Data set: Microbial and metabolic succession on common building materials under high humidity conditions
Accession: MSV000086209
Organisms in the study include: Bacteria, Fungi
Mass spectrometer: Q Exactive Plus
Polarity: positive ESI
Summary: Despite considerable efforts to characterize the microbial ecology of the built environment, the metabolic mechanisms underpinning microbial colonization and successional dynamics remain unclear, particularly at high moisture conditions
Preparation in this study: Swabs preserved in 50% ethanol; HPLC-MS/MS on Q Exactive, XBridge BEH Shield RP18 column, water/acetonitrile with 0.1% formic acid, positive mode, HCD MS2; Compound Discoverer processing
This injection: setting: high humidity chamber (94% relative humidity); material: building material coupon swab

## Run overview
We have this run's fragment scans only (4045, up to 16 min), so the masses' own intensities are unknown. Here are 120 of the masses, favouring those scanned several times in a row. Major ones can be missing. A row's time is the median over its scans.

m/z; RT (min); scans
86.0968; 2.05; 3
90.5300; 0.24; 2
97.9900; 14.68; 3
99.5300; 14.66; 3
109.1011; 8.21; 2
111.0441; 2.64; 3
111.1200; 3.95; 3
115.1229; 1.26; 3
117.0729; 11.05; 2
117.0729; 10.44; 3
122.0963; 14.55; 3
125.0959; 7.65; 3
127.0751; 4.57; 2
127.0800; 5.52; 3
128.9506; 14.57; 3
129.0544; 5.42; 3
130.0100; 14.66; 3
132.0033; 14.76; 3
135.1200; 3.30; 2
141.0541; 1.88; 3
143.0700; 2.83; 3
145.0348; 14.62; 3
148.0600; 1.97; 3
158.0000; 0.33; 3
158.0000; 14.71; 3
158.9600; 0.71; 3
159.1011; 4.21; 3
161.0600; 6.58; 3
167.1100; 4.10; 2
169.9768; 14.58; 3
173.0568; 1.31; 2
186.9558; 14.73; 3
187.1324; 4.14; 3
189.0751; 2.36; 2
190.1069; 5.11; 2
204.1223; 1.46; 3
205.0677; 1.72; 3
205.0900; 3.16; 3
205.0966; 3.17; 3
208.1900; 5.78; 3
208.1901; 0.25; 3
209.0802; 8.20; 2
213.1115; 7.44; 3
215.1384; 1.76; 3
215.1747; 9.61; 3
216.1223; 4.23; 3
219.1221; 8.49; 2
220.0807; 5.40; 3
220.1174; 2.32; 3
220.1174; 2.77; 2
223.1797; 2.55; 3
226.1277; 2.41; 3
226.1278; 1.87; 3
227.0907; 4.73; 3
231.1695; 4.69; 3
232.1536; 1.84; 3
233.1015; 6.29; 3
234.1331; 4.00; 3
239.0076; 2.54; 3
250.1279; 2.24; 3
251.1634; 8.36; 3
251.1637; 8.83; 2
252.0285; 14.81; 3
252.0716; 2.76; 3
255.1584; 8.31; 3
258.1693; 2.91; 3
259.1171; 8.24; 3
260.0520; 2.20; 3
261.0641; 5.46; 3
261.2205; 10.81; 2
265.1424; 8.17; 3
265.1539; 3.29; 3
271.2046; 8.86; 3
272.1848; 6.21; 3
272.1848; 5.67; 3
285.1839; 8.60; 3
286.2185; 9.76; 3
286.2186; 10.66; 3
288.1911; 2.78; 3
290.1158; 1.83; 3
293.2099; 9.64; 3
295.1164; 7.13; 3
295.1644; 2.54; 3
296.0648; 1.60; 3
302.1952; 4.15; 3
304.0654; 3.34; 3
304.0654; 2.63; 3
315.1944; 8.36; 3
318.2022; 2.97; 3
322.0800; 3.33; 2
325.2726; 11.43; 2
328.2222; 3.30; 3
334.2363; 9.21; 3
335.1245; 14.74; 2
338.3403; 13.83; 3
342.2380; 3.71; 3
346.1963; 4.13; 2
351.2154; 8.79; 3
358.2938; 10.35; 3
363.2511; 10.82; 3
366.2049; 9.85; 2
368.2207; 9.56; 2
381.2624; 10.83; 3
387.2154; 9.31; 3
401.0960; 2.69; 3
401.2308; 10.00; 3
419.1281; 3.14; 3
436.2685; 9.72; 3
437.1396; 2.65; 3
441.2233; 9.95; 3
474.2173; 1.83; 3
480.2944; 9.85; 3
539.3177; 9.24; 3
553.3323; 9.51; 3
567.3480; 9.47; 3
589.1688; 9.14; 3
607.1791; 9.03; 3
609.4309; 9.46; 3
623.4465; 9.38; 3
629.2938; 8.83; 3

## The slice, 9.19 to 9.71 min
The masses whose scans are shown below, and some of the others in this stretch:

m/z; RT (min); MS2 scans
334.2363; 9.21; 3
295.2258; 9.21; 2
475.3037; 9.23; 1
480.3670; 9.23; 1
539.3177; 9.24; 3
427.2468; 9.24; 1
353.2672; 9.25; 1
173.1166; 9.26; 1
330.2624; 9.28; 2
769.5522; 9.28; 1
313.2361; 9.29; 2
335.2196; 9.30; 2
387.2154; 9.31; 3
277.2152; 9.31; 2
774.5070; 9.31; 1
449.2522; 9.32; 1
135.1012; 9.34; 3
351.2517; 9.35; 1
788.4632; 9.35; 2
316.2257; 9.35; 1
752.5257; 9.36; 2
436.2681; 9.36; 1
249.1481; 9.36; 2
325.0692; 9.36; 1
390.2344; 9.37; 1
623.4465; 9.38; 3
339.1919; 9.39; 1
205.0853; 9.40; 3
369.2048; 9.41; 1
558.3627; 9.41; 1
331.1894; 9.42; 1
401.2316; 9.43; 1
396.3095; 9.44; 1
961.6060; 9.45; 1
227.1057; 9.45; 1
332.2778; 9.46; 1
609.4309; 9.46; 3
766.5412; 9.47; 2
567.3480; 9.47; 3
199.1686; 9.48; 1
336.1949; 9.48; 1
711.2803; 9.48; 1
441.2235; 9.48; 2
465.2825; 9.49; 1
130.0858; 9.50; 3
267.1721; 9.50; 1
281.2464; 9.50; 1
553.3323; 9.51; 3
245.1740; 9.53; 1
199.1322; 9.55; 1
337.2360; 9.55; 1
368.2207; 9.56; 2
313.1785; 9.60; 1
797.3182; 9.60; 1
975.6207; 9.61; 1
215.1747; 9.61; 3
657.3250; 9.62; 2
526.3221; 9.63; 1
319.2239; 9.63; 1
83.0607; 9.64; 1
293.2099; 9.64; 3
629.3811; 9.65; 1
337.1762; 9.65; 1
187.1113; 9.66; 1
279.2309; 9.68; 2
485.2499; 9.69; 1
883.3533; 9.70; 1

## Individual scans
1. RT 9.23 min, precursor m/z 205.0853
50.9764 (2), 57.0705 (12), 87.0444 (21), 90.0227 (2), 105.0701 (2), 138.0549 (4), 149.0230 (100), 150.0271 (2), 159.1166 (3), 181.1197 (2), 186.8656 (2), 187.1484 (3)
Composition C12H13O3+; not identified further. May be an in-source fragment. (p = 1.00).
Assigned peaks: m/z 57.0705 C4H9+; m/z 87.0444 C4H7O2+; m/z 149.0230 C8H5O3+ loss of C4H8

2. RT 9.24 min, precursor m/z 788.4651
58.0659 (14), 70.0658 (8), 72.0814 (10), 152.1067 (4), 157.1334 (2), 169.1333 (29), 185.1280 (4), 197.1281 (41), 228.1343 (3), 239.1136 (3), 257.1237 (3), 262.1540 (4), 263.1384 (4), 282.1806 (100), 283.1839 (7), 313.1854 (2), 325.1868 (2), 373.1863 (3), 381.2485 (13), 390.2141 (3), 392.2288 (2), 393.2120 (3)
Tentatively CCC(C)(NC(=O)C(C)(C)NC(=O)C(NC(=O)C1CCCN1)C(C)C)C(=O)NC(CCC(N)=O)C(=O)NC(CCC(N)=O)C(=O)NC(CO)Cc1ccccc1 or a related isomer (C38H61N9O9, [M+H]+). (p = 0.52). Likely class: Polypeptides.
Candidates for C38H61N9O9 [M+H]+, with the chance of each: CCC(C)(NC(=O)C(C)(C)NC(=O)C(NC(=O)C1CCCN1)C(C)C)C(=O)NC(CCC(N)=O)C(=O)NC(CCC(N)=O)C(=O)NC(CO)Cc1ccccc1 (0.34); CC(C)C(NC(=O)C1CCCN1)C(=O)NC(C)(C)C(=O)NC(C(=O)NC(CCC(N)=O)C(=O)NC(CCC(N)=O)C(=O)NC(CO)Cc1ccccc1)C(C)C (in silico) (0.03); something else (0.63)
Assigned peaks: m/z 58.0659 C3H8N+; m/z 70.0658 C4H8N+; m/z 72.0814 C4H10N+; m/z 152.1067 C9H14NO+; m/z 169.1333 C9H17N2O+; m/z 197.1281 C10H17N2O2+; m/z 263.1384 C14H19N2O3+; m/z 282.1806 C14H24N3O3+

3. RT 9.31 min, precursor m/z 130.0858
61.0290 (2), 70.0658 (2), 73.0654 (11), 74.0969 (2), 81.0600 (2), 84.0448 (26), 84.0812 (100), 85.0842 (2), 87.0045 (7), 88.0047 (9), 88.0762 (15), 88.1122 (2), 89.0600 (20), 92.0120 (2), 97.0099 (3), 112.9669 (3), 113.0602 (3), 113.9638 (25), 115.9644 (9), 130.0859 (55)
Likely formula C6H11NO2 ([M+H]+, ion C6H12NO2+). (p = 0.98). Likely class: Carboxylic acids and derivatives.
Candidates for C6H11NO2 [M+H]+, with the chance of each: Pipecolic acid, O=C(O)C1CCCCN1 (0.19); cycloleucine, NC1(C(=O)O)CCCC1 (0.07); N-Methyl-L-proline, CN1CCCC1C(=O)O (0.04); 2-iminohexanoic acid, CCCCC(=N)C(=O)O (0.04); something else (0.66)
Assigned peaks: m/z 73.0654 C4H9O+ loss of C2H3NO; m/z 84.0448 C4H6NO+ loss of C2H6O; m/z 84.0812 C5H10N+ loss of CH2O2; m/z 88.0762 C4H10NO+ loss of C2H2O; m/z 89.0600 C4H9O2+ loss of C2H3N; m/z 130.0859 C6H12NO2+ (precursor)

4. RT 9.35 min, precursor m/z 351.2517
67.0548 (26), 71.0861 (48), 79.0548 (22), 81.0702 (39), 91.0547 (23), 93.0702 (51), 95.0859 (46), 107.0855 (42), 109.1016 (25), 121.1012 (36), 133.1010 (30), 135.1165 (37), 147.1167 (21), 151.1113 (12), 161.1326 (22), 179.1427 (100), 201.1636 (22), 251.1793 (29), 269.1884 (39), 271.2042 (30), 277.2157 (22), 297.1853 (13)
Composition C21H35O4+; not identified further. (p = 1.00).
Assigned peaks: m/z 67.0548 C5H7+; m/z 71.0861 C5H11+; m/z 79.0548 C6H7+; m/z 81.0702 C6H9+; m/z 91.0547 C7H7+; m/z 93.0702 C7H9+; m/z 95.0859 C7H11+; m/z 107.0855 C8H11+; m/z 109.1016 C8H13+; m/z 121.1012 C9H13+; m/z 133.1010 C10H13+; m/z 135.1165 C10H15+; m/z 147.1167 C11H15+; m/z 151.1113 C10H15O+; m/z 161.1326 C12H17+; m/z 179.1427 C12H19O+; m/z 201.1636 C15H21+; m/z 251.1793 C19H23+; m/z 277.2157 C18H29O2+ loss of C3H6O2

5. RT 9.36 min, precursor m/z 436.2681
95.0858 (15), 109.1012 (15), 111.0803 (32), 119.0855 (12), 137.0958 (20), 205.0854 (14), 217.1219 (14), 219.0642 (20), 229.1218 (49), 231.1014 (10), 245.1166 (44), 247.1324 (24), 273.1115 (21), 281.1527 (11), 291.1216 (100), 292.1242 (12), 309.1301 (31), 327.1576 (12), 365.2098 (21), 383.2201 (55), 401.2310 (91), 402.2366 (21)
Likely formula C24H34O6 ([M+NH4]+, ion C24H38NO6+). (p = 0.99).
Candidates for C24H34O6 [M+NH4]+, with the chance of each: CJ-13, COc1cc(OC)c2c(c1)C(CCCCCCC1CCC3(CCC(C)O3)O1)OC2=O (0.09); COc1cc(OC)c2c(c1)C(CCCCCC(=O)CCCC1CCC(C)O1)OC2=O (0.07); COc1cc(OC)c2c(c1)C(CCCCCC1CCCC3(CCC(C)O3)O1)OC2=O (0.03); something else (0.81)
Assigned peaks: m/z 95.0858 C7H11+; m/z 109.1012 C8H13+; m/z 111.0803 C7H11O+; m/z 119.0855 C9H11+; m/z 137.0958 C9H13O+; m/z 205.0854 C12H13O3+; m/z 217.1219 C14H17O2+; m/z 219.0642 C12H11O4+; m/z 229.1218 C15H17O2+; m/z 231.1014 C14H15O3+; m/z 245.1166 C15H17O3+; m/z 247.1324 C15H19O3+; m/z 291.1216 C16H19O5+; m/z 365.2098 C24H29O3+; m/z 383.2201 C24H31O4+ loss of 2 H2O + NH3; m/z 401.2310 C24H33O5+ loss of H2O + NH3

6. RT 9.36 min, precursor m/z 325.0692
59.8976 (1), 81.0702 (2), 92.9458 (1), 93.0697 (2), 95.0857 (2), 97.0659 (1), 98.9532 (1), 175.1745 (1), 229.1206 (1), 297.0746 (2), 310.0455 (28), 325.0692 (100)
Tentatively Sterigmatocystin, COc1cc2c(c3oc4cccc(O)c4c(=O)c13)C1C=COC1O2 (C18H12O6, [M+H]+).

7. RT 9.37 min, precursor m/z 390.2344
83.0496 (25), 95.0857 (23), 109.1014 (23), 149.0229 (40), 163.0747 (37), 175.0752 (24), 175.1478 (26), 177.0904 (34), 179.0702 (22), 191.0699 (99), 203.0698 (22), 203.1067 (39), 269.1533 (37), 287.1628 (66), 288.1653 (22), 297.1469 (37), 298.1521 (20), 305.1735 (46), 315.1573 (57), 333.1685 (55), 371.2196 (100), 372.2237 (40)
Fragments with one fitting formula: 109.1014 C8H13+, 95.0857 C7H11+, 83.0496 C5H7O+. No confident formula. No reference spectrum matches.

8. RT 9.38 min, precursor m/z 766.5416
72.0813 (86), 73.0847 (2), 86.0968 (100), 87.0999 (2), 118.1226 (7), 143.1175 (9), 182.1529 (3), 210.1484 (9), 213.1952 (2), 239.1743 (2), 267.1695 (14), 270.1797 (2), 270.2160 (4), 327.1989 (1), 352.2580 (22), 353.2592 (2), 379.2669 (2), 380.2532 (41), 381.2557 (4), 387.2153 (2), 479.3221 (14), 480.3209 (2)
Ion formula probably C39H72N7O8+. (p = 0.51).
Assigned peaks: m/z 72.0813 C4H10N+; m/z 86.0968 C5H12N+; m/z 118.1226 C6H16NO+; m/z 143.1175 C7H15N2O+; m/z 210.1484 C12H20NO2+; m/z 267.1695 C14H23N2O3+; m/z 479.3221 C25H43N4O5+

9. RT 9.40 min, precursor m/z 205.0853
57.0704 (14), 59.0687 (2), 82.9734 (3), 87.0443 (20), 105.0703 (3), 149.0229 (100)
Composition C12H13O3+; not identified further. (p = 1.00).
Assigned peaks: m/z 57.0704 C4H9+; m/z 87.0443 C4H7O2+; m/z 149.0229 C8H5O3+ loss of C4H8

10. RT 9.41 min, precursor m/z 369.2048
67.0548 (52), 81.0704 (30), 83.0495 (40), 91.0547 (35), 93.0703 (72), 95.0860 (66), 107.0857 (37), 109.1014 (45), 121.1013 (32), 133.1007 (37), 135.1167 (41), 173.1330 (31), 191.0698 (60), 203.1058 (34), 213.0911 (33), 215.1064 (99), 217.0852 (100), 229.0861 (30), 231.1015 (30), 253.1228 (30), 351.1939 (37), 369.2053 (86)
Composition C23H29O4+; not identified further. (p = 0.99).
Assigned peaks: m/z 67.0548 C5H7+; m/z 81.0704 C6H9+; m/z 83.0495 C5H7O+; m/z 91.0547 C7H7+; m/z 93.0703 C7H9+; m/z 95.0860 C7H11+; m/z 107.0857 C8H11+; m/z 109.1014 C8H13+; m/z 121.1013 C9H13+; m/z 133.1007 C10H13+; m/z 135.1167 C10H15+; m/z 173.1330 C13H17+; m/z 191.0698 C11H11O3+; m/z 203.1058 C13H15O2+; m/z 213.0911 C14H13O2+; m/z 215.1064 C14H15O2+; m/z 217.0852 C13H13O3+; m/z 229.0861 C14H13O3+; m/z 231.1015 C14H15O3+; m/z 253.1228 C17H17O2+; m/z 351.1939 C23H27O3+ loss of H2O; m/z 369.2053 C23H29O4+ (precursor)

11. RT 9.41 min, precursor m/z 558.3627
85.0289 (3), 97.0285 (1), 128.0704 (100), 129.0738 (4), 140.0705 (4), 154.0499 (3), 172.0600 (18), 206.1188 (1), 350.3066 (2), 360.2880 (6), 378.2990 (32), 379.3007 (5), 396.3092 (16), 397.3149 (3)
Likely formula C29H51NO9 ([M+H]+, ion C29H52NO9+). (p = 0.99). Likely class: Fatty Acyls.
Assigned peaks: m/z 128.0704 C6H10NO2+; m/z 172.0600 C7H10NO4+; m/z 378.2990 C23H40NO3+; m/z 396.3092 C23H42NO4+

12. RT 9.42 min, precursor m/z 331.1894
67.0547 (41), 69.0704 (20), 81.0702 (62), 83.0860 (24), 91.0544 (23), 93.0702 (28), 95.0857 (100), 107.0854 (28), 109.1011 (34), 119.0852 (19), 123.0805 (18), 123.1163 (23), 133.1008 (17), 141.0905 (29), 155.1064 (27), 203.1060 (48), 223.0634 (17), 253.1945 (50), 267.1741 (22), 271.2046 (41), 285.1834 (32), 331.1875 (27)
Composition C20H27O4+; not identified further. (p = 1.00).
Assigned peaks: m/z 67.0547 C5H7+; m/z 69.0704 C5H9+; m/z 81.0702 C6H9+; m/z 83.0860 C6H11+; m/z 91.0544 C7H7+; m/z 93.0702 C7H9+; m/z 95.0857 C7H11+; m/z 107.0854 C8H11+; m/z 109.1011 C8H13+; m/z 119.0852 C9H11+; m/z 123.0805 C8H11O+; m/z 123.1163 C9H15+; m/z 133.1008 C10H13+; m/z 141.0905 C8H13O2+; m/z 155.1064 C9H15O2+; m/z 203.1060 C13H15O2+; m/z 253.1945 C19H25+ loss of CH2O4; m/z 267.1741 C19H23O+ loss of CH2O2 + H2O; m/z 331.1875 C20H27O4+ (precursor)

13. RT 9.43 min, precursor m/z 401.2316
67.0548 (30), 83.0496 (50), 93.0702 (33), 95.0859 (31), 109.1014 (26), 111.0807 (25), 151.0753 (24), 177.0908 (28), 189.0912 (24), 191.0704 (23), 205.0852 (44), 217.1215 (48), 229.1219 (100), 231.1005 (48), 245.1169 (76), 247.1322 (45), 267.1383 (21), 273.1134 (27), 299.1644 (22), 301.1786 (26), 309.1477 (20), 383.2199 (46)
Comes out with scan 5, and the two masses fit one molecule, C24H34O6, as [M+NH4]+ there and [M+H-H2O]+ here. The ion is then C24H33O5+.
Assigned peaks: m/z 67.0548 C5H7+; m/z 83.0496 C5H7O+; m/z 93.0702 C7H9+; m/z 95.0859 C7H11+; m/z 109.1014 C8H13+; m/z 111.0807 C7H11O+; m/z 151.0753 C9H11O2+; m/z 177.0908 C11H13O2+; m/z 189.0912 C12H13O2+; m/z 191.0704 C11H11O3+; m/z 205.0852 C12H13O3+; m/z 217.1215 C14H17O2+; m/z 229.1219 C15H17O2+; m/z 231.1005 C14H15O3+; m/z 245.1169 C15H17O3+; m/z 247.1322 C15H19O3+; m/z 267.1383 C18H19O2+; m/z 273.1134 C16H17O4+; m/z 299.1644 C19H23O3+; m/z 301.1786 C19H25O3+; m/z 383.2199 C24H31O4+ loss of H2O

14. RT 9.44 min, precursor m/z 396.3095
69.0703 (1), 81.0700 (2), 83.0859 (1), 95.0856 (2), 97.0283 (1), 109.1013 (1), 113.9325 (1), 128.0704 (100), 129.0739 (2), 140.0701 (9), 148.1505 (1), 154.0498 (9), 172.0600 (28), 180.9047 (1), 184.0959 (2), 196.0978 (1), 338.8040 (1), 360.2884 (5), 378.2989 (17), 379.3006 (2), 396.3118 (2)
Composition C23H42NO4+; not identified further. (p = 1.00).
Assigned peaks: m/z 128.0704 C6H10NO2+; m/z 140.0701 C7H10NO2+; m/z 154.0498 C7H8NO3+; m/z 172.0600 C7H10NO4+; m/z 360.2884 C23H38NO2+ loss of 2 H2O; m/z 378.2989 C23H40NO3+ loss of H2O; m/z 396.3118 C23H42NO4+ (precursor)

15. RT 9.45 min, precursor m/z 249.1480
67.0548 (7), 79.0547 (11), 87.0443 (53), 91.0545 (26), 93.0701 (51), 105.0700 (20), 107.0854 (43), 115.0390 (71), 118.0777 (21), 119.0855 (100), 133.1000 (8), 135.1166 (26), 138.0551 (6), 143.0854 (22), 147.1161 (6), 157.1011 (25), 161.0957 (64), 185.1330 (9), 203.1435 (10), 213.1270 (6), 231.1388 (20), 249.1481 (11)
Composition C15H21O3+; not identified further. (p = 1.00).
Assigned peaks: m/z 67.0548 C5H7+; m/z 79.0547 C6H7+; m/z 87.0443 C4H7O2+; m/z 91.0545 C7H7+; m/z 93.0701 C7H9+; m/z 105.0700 C8H9+; m/z 107.0854 C8H11+; m/z 115.0390 C5H7O3+; m/z 118.0777 C9H10+•; m/z 119.0855 C9H11+; m/z 135.1166 C10H15+; m/z 143.0854 C11H11+; m/z 147.1161 C11H15+; m/z 157.1011 C12H13+ loss of C3H8O3; m/z 161.0957 C11H13O+ loss of C4H8O2; m/z 185.1330 C14H17+ loss of CH2O2 + H2O; m/z 203.1435 C14H19O+ loss of CH2O2; m/z 213.1270 C15H17O+ loss of 2 H2O; m/z 231.1388 C15H19O2+ loss of H2O; m/z 249.1481 C15H21O3+ (precursor)

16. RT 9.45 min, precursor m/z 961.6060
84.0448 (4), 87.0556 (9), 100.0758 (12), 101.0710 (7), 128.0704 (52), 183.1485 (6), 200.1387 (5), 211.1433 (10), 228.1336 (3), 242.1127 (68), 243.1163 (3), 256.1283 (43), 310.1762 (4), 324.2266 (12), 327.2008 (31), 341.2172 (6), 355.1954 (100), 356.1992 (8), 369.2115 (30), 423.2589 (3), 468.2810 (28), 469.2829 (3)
Fragments with one fitting formula: 101.0710 C4H9N2O+, 100.0758 C5H10NO+, 87.0556 C3H7N2O+. No confident formula. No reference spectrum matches.

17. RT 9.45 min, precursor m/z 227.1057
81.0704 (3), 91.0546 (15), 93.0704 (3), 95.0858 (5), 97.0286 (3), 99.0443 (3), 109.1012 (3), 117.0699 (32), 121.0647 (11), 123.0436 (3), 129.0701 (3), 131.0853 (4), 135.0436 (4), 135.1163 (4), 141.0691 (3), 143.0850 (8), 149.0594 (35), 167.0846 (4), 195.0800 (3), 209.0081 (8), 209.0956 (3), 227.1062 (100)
Composition C15H15O2+; not identified further. (p = 1.00).
Assigned peaks: m/z 81.0704 C6H9+; m/z 91.0546 C7H7+; m/z 93.0704 C7H9+; m/z 95.0858 C7H11+; m/z 97.0286 C5H5O2+; m/z 99.0443 C5H7O2+; m/z 117.0699 C9H9+; m/z 121.0647 C8H9O+; m/z 123.0436 C7H7O2+; m/z 129.0701 C10H9+ loss of C5H6O2; m/z 131.0853 C10H11+ loss of C5H4O2; m/z 135.0436 C8H7O2+ loss of C7H8; m/z 141.0691 C11H9+ loss of C4H6O2; m/z 143.0850 C11H11+ loss of C4H4O2; m/z 149.0594 C9H9O2+ loss of C6H6; m/z 167.0846 C13H11+ loss of C2H4O2; m/z 195.0800 C14H11O+ loss of CH4O; m/z 209.0956 C15H13O+ loss of H2O; m/z 227.1062 C15H15O2+ (precursor)

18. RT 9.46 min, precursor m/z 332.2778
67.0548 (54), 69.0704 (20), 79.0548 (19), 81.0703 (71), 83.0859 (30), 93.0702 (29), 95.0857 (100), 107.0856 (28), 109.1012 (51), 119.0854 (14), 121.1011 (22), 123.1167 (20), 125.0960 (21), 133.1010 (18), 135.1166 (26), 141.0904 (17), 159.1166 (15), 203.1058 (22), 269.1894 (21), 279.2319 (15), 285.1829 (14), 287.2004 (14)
Likely formula C18H34O4 ([M+NH4]+, ion C18H38NO4+). (p = 0.93).
Assigned peaks: m/z 67.0548 C5H7+; m/z 69.0704 C5H9+; m/z 79.0548 C6H7+; m/z 81.0703 C6H9+; m/z 83.0859 C6H11+; m/z 93.0702 C7H9+; m/z 95.0857 C7H11+; m/z 107.0856 C8H11+; m/z 109.1012 C8H13+; m/z 119.0854 C9H11+; m/z 121.1011 C9H13+; m/z 123.1167 C9H15+; m/z 125.0960 C8H13O+; m/z 133.1010 C10H13+; m/z 135.1166 C10H15+; m/z 141.0904 C8H13O2+; m/z 159.1166 C12H15+; m/z 279.2319 C18H31O2+ loss of 2 H2O + NH3

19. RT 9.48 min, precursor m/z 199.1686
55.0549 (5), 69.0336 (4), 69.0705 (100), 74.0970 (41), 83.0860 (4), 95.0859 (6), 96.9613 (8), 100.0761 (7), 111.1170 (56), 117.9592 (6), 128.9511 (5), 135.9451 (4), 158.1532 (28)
Likely formula C12H22O2 ([M+H]+, ion C12H23O2+). (p = 0.96).
Assigned peaks: m/z 55.0549 C4H7+; m/z 69.0705 C5H9+; m/z 95.0859 C7H11+; m/z 111.1170 C8H15+ loss of C4H8O2

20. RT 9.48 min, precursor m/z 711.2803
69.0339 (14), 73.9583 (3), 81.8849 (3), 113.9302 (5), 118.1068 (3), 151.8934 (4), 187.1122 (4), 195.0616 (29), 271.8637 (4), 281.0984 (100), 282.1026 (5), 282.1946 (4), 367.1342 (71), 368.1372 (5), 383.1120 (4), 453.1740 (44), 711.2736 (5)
Composition C32H48NaO16+; not identified further. (p = 0.99).
Assigned peaks: m/z 69.0339 C4H5O+; m/z 281.0984 C12H18NaO6+; m/z 367.1342 C25H19O3+

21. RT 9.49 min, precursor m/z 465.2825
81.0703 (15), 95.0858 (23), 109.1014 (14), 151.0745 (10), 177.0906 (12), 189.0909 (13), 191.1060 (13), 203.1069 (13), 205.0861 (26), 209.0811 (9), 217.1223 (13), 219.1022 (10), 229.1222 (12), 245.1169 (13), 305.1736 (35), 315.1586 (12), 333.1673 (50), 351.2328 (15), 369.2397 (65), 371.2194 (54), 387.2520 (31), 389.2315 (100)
Ion formula probably C26H41O7+. (p = 0.57).
Assigned peaks: m/z 81.0703 C6H9+; m/z 95.0858 C7H11+; m/z 109.1014 C8H13+; m/z 151.0745 C9H11O2+; m/z 177.0906 C11H13O2+; m/z 189.0909 C12H13O2+; m/z 191.1060 C12H15O2+; m/z 203.1069 C13H15O2+; m/z 205.0861 C12H13O3+; m/z 209.0811 C11H13O4+; m/z 217.1223 C14H17O2+; m/z 219.1022 C13H15O3+; m/z 229.1222 C15H17O2+; m/z 245.1169 C15H17O3+; m/z 305.1736 C18H25O4+; m/z 351.2328 C24H31O2+; m/z 387.2520 C24H35O4+ loss of C2H6O3; m/z 389.2315 C23H33O5+ loss of C3H8O2

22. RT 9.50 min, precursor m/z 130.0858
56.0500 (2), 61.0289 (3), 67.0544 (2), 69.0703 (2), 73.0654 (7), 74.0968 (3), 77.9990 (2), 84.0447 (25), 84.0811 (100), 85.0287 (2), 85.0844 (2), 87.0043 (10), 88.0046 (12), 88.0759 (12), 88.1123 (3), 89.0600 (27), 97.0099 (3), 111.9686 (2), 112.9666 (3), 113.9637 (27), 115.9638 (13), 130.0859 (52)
Likely formula C6H11NO2 ([M+H]+, ion C6H12NO2+). (p = 0.98). Likely class: Carboxylic acids and derivatives.
Candidates for C6H11NO2 [M+H]+, with the chance of each: Pipecolic acid, O=C(O)C1CCCCN1 (0.19); cycloleucine, NC1(C(=O)O)CCCC1 (0.07); N-Methyl-L-proline, CN1CCCC1C(=O)O (0.04); 2-iminohexanoic acid, CCCCC(=N)C(=O)O (0.04); something else (0.66)
Assigned peaks: m/z 73.0654 C4H9O+ loss of C2H3NO; m/z 84.0447 C4H6NO+ loss of C2H6O; m/z 84.0811 C5H10N+ loss of CH2O2; m/z 88.0759 C4H10NO+ loss of C2H2O; m/z 89.0600 C4H9O2+ loss of C2H3N; m/z 130.0859 C6H12NO2+ (precursor)

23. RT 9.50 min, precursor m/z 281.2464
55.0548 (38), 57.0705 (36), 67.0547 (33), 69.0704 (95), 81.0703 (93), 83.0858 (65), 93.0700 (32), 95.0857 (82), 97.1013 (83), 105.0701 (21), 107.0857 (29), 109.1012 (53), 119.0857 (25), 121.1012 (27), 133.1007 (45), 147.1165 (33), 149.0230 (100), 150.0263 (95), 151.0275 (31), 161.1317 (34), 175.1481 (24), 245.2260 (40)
Composition C18H33O2+; not identified further. (p = 0.99). Likely class: Fatty Acyls.
Assigned peaks: m/z 55.0548 C4H7+; m/z 57.0705 C4H9+; m/z 67.0547 C5H7+; m/z 69.0704 C5H9+; m/z 81.0703 C6H9+; m/z 83.0858 C6H11+; m/z 93.0700 C7H9+; m/z 95.0857 C7H11+; m/z 97.1013 C7H13+; m/z 105.0701 C8H9+; m/z 107.0857 C8H11+; m/z 109.1012 C8H13+; m/z 119.0857 C9H11+; m/z 121.1012 C9H13+; m/z 133.1007 C10H13+; m/z 147.1165 C11H15+; m/z 245.2260 C18H29+ loss of 2 H2O

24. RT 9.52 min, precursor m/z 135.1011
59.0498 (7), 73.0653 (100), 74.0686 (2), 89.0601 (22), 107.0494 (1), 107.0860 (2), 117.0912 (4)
Composition C6H15O3+; not identified further. (p = 1.00). Likely class: Organooxygen compounds.
Assigned peaks: m/z 59.0498 C3H7O+ loss of C3H8O2; m/z 73.0653 C4H9O+ loss of C2H6O2; m/z 89.0601 C4H9O2+ loss of C2H6O

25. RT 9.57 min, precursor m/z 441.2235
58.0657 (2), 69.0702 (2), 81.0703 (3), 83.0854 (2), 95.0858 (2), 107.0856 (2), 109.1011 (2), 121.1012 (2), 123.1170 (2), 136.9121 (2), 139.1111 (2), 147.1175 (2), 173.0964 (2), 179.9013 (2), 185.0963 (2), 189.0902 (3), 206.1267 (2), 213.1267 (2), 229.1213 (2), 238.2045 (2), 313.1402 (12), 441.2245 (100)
Ion formula probably C24H34NaO6+. (p = 0.79).
Assigned peaks: m/z 69.0702 C5H9+; m/z 81.0703 C6H9+; m/z 83.0854 C6H11+; m/z 95.0858 C7H11+; m/z 107.0856 C8H11+; m/z 109.1011 C8H13+; m/z 121.1012 C9H13+; m/z 123.1170 C9H15+; m/z 139.1111 C9H15O+; m/z 147.1175 C11H15+; m/z 173.0964 C12H13O+; m/z 185.0963 C13H13O+; m/z 189.0902 C12H13O2+; m/z 213.1267 C15H17O+; m/z 229.1213 C15H17O2+; m/z 313.1402 C17H22NaO4+; m/z 441.2245 C24H34NaO6+ (precursor)

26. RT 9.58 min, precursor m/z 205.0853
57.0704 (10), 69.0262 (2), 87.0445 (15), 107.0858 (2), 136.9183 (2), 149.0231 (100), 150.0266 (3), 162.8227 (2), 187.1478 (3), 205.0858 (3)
Composition C12H13O3+; not identified further. (p = 1.00).
Assigned peaks: m/z 57.0704 C4H9+; m/z 87.0445 C4H7O2+; m/z 149.0231 C8H5O3+ loss of C4H8; m/z 205.0858 C12H13O3+ (precursor)

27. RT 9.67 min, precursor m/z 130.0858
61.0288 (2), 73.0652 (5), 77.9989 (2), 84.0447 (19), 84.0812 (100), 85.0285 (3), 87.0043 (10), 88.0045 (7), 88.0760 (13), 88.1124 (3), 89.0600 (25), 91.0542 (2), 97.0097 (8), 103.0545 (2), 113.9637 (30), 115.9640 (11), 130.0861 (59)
Likely formula C6H11NO2 ([M+H]+, ion C6H12NO2+). (p = 0.98). Likely class: Carboxylic acids and derivatives.
Candidates for C6H11NO2 [M+H]+, with the chance of each: Pipecolic acid, O=C(O)C1CCCCN1 (0.19); cycloleucine, NC1(C(=O)O)CCCC1 (0.07); N-Methyl-L-proline, CN1CCCC1C(=O)O (0.04); 2-iminohexanoic acid, CCCCC(=N)C(=O)O (0.04); something else (0.66)
Assigned peaks: m/z 73.0652 C4H9O+ loss of C2H3NO; m/z 84.0447 C4H6NO+ loss of C2H6O; m/z 84.0812 C5H10N+ loss of CH2O2; m/z 88.0760 C4H10NO+ loss of C2H2O; m/z 89.0600 C4H9O2+ loss of C2H3N; m/z 130.0861 C6H12NO2+ (precursor)

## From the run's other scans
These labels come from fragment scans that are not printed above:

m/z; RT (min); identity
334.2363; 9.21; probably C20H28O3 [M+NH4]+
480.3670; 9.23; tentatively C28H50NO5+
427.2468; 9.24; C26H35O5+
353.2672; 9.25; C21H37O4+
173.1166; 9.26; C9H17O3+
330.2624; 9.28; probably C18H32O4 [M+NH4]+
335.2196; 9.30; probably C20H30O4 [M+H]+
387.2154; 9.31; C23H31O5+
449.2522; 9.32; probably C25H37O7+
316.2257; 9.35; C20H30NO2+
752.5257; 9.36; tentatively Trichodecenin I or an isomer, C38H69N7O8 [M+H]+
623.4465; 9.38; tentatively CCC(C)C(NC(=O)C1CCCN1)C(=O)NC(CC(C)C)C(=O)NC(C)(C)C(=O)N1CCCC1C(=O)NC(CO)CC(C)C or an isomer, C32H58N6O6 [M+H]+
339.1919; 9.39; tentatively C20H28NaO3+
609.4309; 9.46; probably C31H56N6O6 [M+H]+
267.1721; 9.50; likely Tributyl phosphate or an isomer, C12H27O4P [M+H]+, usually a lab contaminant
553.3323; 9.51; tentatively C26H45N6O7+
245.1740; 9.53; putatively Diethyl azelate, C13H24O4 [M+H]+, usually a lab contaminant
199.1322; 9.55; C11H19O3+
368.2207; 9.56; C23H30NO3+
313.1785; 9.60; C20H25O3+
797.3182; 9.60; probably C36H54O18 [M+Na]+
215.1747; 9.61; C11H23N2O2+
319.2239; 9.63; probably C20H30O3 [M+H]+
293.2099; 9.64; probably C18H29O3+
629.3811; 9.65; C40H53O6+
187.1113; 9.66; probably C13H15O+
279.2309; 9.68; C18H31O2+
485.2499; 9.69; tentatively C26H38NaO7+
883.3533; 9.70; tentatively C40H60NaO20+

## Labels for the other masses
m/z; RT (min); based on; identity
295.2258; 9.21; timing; probably [M+H-H2O]+ of the molecule that gives 330.2624 (C18H32O4)
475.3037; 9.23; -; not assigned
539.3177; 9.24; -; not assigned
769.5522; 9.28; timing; probably [M+NH4]+ of the molecule that gives 752.5257 (tentatively Trichodecenin I or an isomer)
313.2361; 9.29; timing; probably [M+H]+ of the molecule that gives 330.2624 (C18H32O4)
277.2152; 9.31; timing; probably [M+H-2H2O]+ of the molecule that gives 330.2624 (C18H32O4)
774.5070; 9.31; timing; probably [M+Na]+ of the molecule that gives 752.5257 (tentatively Trichodecenin I or an isomer)
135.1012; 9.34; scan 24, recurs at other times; C6H15O3+ (perhaps background, or a peak's tail)
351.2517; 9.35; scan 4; C21H35O4+
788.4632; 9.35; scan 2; tentatively CCC(C)(NC(=O)C(C)(C)NC(=O)C(NC(=O)C1CCCN1)C(C)C)C(=O)NC(CCC(N)=O)C(=O)NC(CCC(N)=O)C(=O)NC(CO)Cc1ccccc1 or an isomer, C38H61N9O9 [M+H]+
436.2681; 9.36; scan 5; probably C24H34O6 [M+NH4]+
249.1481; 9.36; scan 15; C15H21O3+
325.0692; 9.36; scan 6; tentatively Sterigmatocystin, C18H12O6 [M+H]+
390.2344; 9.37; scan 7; not assigned
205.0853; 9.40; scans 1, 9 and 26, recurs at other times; C12H13O3+ (perhaps background, or a peak's tail)
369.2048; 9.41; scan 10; C23H29O4+
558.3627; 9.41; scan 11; probably C29H51NO9 [M+H]+
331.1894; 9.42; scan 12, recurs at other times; C20H27O4+ (perhaps background, or a peak's tail)
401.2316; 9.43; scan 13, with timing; probably [M+H-H2O]+ of the molecule that gives 436.2681 (C24H34O6)
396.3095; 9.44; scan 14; C23H42NO4+
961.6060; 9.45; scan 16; not assigned
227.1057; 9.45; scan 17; C15H15O2+
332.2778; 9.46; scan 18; probably C18H34O4 [M+NH4]+
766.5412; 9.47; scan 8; tentatively C39H72N7O8+
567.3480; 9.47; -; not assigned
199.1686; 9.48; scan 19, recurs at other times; probably C12H22O2 [M+H]+ (perhaps background, or a peak's tail)
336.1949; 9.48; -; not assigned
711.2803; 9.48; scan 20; C32H48NaO16+
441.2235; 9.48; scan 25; tentatively C24H34NaO6+
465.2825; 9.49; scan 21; tentatively C26H41O7+
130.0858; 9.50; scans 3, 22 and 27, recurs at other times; probably C6H11NO2 [M+H]+ (perhaps background, or a peak's tail)
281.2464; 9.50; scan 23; C18H33O2+
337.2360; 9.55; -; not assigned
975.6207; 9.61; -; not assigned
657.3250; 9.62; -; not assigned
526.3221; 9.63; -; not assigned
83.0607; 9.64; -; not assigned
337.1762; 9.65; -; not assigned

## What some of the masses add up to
- At 9.28 min, 4 masses probably come from one molecule, C18H32O4: 330.2624 [M+NH4]+, 313.2361 [M+H]+, 295.2258 [M+H-H2O]+ and 277.2152 [M+H-2H2O]+.
- At 9.36 min, 3 masses probably come from one molecule, tentatively Trichodecenin I or an isomer (C38H69N7O8): 752.5257 [M+H]+, 774.5070 [M+Na]+ and 769.5522 [M+NH4]+.
- At 9.36 min, 2 masses probably come from one molecule, C24H34O6: 436.2681 [M+NH4]+ and 401.2316 [M+H-H2O]+.